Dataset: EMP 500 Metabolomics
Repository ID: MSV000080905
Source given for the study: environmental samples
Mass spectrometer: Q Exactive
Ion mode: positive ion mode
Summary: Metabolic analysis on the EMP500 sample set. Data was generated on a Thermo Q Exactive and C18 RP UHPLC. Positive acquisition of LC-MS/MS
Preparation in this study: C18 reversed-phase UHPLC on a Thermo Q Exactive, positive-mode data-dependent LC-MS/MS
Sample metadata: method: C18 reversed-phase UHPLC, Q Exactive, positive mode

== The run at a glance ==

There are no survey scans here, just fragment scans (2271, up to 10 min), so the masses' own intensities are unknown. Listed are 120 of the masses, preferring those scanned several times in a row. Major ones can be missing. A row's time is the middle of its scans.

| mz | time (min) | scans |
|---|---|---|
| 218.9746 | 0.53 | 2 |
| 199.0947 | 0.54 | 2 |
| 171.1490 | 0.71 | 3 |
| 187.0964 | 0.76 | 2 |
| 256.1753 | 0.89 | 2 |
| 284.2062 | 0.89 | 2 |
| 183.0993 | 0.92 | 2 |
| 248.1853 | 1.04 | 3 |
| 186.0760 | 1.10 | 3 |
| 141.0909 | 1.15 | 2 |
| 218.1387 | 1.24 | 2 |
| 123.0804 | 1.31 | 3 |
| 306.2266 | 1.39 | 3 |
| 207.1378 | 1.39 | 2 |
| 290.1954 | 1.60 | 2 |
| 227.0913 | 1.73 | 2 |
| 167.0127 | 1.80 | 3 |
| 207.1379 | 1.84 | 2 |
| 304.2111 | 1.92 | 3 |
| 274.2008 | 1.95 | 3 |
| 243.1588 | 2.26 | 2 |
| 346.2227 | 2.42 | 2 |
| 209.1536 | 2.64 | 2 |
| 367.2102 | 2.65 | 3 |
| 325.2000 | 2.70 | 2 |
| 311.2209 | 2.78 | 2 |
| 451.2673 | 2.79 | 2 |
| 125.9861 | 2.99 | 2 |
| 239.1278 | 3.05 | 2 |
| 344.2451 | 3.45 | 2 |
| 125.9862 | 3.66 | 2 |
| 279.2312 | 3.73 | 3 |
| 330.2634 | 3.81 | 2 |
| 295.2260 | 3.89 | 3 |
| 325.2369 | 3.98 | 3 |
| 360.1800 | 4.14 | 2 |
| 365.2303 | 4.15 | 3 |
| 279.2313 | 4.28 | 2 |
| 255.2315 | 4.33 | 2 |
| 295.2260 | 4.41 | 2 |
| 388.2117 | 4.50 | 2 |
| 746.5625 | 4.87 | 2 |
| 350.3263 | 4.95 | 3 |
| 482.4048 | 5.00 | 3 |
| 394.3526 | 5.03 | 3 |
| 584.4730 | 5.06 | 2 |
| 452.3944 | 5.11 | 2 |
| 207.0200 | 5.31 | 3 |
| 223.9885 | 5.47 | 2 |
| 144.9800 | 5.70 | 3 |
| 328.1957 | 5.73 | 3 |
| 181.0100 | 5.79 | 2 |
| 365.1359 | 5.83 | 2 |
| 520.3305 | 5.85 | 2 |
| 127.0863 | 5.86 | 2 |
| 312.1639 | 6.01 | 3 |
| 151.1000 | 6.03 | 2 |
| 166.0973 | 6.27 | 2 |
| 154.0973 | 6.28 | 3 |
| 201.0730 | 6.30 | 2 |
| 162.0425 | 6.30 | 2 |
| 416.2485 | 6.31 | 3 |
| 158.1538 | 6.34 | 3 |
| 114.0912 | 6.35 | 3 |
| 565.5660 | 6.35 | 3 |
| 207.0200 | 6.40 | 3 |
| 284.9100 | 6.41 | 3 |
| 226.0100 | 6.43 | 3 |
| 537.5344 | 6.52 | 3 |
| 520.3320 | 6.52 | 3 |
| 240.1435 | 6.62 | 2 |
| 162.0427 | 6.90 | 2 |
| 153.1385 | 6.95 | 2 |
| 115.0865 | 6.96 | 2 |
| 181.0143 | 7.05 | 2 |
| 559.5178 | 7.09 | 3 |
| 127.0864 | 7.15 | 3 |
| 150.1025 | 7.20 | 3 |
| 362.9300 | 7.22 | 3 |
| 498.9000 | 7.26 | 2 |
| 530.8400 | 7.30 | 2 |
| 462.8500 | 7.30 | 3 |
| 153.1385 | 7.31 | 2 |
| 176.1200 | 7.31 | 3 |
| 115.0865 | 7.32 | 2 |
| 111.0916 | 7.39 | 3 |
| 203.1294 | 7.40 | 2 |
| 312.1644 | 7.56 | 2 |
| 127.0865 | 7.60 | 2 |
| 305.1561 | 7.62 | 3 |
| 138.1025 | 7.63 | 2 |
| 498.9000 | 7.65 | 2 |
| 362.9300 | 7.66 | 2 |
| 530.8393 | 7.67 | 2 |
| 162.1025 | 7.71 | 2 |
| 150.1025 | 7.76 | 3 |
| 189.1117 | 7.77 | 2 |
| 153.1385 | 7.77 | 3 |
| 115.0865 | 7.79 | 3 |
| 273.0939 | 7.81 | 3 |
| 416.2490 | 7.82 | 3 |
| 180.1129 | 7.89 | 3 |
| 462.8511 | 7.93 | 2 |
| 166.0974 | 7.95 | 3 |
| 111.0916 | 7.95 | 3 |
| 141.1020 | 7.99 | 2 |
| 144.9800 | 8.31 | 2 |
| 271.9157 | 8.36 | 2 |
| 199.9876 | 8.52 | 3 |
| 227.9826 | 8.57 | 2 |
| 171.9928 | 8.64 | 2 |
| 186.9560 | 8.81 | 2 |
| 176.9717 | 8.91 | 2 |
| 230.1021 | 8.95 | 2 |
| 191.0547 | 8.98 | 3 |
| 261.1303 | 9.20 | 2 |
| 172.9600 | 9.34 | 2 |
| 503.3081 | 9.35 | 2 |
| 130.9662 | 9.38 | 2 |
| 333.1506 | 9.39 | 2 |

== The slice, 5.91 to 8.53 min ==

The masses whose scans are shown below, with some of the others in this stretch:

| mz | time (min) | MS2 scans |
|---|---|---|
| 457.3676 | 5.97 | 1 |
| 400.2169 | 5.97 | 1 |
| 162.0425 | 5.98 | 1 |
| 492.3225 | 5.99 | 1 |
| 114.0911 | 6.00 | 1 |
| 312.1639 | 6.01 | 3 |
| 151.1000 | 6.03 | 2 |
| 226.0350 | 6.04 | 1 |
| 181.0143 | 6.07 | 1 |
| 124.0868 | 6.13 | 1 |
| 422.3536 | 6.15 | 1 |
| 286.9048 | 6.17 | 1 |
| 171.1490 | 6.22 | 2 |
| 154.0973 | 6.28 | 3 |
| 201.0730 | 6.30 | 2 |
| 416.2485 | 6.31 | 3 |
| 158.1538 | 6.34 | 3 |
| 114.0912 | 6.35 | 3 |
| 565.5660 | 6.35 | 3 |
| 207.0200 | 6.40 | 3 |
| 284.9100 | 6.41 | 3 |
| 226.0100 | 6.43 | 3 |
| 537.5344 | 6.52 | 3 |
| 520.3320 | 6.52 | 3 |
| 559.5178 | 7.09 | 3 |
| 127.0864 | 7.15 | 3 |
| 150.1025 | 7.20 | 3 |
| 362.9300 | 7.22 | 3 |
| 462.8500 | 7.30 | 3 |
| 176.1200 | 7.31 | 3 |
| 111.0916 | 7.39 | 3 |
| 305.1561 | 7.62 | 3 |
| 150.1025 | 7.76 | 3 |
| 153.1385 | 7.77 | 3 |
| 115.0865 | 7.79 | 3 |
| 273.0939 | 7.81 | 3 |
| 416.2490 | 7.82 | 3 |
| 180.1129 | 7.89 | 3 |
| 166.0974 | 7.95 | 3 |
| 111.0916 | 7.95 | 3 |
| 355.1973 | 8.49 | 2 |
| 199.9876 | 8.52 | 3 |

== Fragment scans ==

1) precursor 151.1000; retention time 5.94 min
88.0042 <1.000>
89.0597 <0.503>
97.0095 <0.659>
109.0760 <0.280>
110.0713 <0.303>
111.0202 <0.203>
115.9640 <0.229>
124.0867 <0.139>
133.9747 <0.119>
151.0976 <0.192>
No annotation.

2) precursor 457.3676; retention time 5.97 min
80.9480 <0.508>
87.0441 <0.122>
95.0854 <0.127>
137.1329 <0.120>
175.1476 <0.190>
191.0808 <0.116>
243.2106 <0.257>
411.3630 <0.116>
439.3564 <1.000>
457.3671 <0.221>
Likely formula C30H48O3 ([M+H]+, ion C30H49O3+).
Peaks: 87.0441 C4H7O2+; 95.0854 C7H11+; 137.1329 C10H17+; 175.1476 C13H19+; 243.2106 C18H27+; 411.3630 C29H47O+; 439.3564 C30H47O2+; 457.3671 precursor
Candidates for C30H48O3 [M+H]+, with the chance of each: Polpunonic acid, CC1C(=O)CCC2C1(C)CCC1C2(C)CCC2(C)C3CC(C)(C(=O)O)CCC3(C)CCC12C (0.07); Bryonolic acid, CC1(C(=O)O)CCC2(C)CCC3(C)C4=C(CCC3(C)C2C1)C1(C)CCC(O)C(C)(C)C1CC4 (0.06); none of these (0.87)

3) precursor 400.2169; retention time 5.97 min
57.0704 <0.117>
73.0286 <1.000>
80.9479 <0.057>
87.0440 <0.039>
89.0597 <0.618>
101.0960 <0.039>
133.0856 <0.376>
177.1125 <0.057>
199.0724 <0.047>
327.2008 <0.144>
Tentative composition C16H34NO10+.
Peaks: 57.0704 C4H9+; 73.0286 C3H5O2+; 89.0597 C4H9O2+; 133.0856 C6H13O3+; 177.1125 C8H17O4+; 327.2008 C14H31O8+
Candidates for C16H30O10 [M+NH4]+, with the chance of each: O=C(O)CCOCCOCCOCCOCCOCCOCCC(=O)O (0.38); O=COCCOCCOCCOCCOCCOCCOCCOC=O (in silico) (0.03); none of these (0.59)

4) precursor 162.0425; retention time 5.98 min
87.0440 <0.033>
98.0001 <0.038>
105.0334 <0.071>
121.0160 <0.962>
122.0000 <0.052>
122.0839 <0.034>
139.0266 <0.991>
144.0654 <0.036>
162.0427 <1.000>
Reads as calcium adduct ion (CaC2H10N4O2+).

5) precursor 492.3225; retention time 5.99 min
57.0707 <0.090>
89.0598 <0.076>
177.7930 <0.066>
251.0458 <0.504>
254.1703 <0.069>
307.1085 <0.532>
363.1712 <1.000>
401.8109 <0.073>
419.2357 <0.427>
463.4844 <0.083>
[M+NH4]+ of C28H43O4P; best candidate, uncertain: bis(2,4-ditert-butylphenyl) hydrogen phosphate, CC(C)(C)c1ccc(OP(=O)(O)Oc2ccc(C(C)(C)C)cc2C(C)(C)C)c(C(C)(C)C)c1.
Peaks: 57.0707 C4H9+; 251.0458 C12H12O4P+; 307.1085 C16H20O4P+; 363.1712 C20H28O4P+; 419.2357 C24H36O4P+
Candidates for C28H43O4P [M+NH4]+, with the chance of each: bis(2,4-ditert-butylphenyl) hydrogen phosphate, CC(C)(C)c1ccc(OP(=O)(O)Oc2ccc(C(C)(C)C)cc2C(C)(C)C)c(C(C)(C)C)c1 (0.62); bis(2,6-ditert-butylphenyl) hydrogen phosphate, CC(C)(C)c1cccc(C(C)(C)C)c1OP(=O)(O)Oc1c(C(C)(C)C)cccc1C(C)(C)C (0.04); bis(3,5-ditert-butylphenyl) hydrogen phosphate, CC(C)(C)c1cc(OP(=O)(O)Oc2cc(C(C)(C)C)cc(C(C)(C)C)c2)cc(C(C)(C)C)c1 (0.03); none of these (0.31)

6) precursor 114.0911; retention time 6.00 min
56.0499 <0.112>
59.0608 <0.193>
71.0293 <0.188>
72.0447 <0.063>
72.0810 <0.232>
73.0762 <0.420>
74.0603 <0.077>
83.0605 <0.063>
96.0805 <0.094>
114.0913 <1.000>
Likely formula C6H11NO ([M+H]+, ion C6H12NO+).

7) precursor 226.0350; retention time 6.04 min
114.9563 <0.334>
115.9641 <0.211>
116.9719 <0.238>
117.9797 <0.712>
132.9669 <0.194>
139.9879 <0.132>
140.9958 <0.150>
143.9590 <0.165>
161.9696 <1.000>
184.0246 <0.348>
Likely inorganic or metal-containing ion. A better scan would help confirm this.

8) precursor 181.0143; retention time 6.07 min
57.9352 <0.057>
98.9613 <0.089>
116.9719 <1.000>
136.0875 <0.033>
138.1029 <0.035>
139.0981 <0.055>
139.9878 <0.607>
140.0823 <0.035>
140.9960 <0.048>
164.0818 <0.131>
Reads as nickel adduct ion (NiC6H9N3+).

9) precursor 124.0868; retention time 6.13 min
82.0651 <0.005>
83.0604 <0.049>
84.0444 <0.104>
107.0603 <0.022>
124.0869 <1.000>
Composition C6H10N3+; not identified further.

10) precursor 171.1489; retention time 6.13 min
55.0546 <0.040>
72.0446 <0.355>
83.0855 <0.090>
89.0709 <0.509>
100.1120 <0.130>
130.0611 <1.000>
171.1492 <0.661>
Likely formula C9H18N2O ([M+H]+, ion C9H19N2O+).

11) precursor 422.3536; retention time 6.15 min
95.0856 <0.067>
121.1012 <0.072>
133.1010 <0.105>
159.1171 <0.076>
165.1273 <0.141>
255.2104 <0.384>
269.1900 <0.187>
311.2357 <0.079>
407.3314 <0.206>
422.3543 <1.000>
Low-mass fragments fit 159.1171 C12H15+, 133.1010 C10H13+, 121.1012 C9H13+, 95.0856 C7H11+.

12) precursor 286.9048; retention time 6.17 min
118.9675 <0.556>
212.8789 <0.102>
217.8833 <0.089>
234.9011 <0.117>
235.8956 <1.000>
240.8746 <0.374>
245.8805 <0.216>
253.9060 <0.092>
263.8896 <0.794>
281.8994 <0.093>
Likely inorganic or metal-containing ion.

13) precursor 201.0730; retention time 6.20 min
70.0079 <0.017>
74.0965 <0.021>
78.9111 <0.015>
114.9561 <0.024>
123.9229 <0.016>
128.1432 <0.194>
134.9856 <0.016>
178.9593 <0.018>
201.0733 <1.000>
No annotation.

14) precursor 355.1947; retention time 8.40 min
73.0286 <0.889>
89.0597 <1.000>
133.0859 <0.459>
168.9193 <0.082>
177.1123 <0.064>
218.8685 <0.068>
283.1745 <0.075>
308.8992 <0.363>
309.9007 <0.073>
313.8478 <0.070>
Tentative composition C15H31O9+. Another ion of the same compound would help confirm this.
Peaks: 73.0286 C3H5O2+; 89.0597 C4H9O2+; 133.0859 C6H13O3+; 177.1123 C8H17O4+; 283.1745 C12H27O7+

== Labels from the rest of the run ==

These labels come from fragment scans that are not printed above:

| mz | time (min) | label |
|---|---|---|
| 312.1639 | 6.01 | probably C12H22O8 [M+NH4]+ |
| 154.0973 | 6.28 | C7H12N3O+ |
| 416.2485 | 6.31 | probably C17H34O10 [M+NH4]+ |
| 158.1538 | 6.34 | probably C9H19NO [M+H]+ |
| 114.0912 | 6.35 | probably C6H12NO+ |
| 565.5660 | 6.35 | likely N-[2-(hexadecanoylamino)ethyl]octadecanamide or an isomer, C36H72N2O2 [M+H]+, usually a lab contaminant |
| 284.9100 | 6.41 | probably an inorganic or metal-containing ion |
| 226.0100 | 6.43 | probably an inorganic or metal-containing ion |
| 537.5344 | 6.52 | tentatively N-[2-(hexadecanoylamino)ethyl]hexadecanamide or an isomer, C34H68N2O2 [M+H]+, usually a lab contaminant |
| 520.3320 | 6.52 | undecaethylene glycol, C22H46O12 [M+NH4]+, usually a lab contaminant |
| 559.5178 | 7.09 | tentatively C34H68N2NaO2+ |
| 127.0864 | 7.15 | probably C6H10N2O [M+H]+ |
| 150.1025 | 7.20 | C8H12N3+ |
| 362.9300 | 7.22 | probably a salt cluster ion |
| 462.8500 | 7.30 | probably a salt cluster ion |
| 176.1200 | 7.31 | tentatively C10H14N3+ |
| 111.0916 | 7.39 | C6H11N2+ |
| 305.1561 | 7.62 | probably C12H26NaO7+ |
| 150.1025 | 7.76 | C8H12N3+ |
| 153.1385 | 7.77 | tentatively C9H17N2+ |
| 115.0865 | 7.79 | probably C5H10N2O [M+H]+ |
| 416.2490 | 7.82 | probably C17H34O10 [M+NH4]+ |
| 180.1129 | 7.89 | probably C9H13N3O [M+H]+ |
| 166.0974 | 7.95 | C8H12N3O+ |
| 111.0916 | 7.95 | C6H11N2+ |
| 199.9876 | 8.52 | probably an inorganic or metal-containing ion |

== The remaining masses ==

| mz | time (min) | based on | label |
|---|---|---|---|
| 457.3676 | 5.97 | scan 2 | probably C30H48O3 [M+H]+ |
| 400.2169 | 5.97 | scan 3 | tentatively C16H34NO10+ |
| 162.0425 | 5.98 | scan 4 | probably a calcium adduct ion |
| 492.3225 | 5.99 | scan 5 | tentatively bis(2,4-ditert-butylphenyl) hydrogen phosphate, C28H43O4P [M+NH4]+, usually a lab contaminant |
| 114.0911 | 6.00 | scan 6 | probably C6H11NO [M+H]+ |
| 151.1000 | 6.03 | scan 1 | unknown |
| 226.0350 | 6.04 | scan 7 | probably an inorganic or metal-containing ion |
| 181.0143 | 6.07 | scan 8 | probably a nickel adduct ion |
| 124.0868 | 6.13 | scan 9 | probably C6H10N3+ |
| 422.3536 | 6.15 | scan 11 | unknown |
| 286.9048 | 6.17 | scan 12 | probably an inorganic or metal-containing ion |
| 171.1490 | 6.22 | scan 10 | probably C9H18N2O [M+H]+ |
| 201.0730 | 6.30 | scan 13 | unknown |
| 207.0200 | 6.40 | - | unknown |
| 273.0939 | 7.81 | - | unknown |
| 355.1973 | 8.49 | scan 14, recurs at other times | tentatively C15H31O9+ (perhaps background, or a peak's tail) |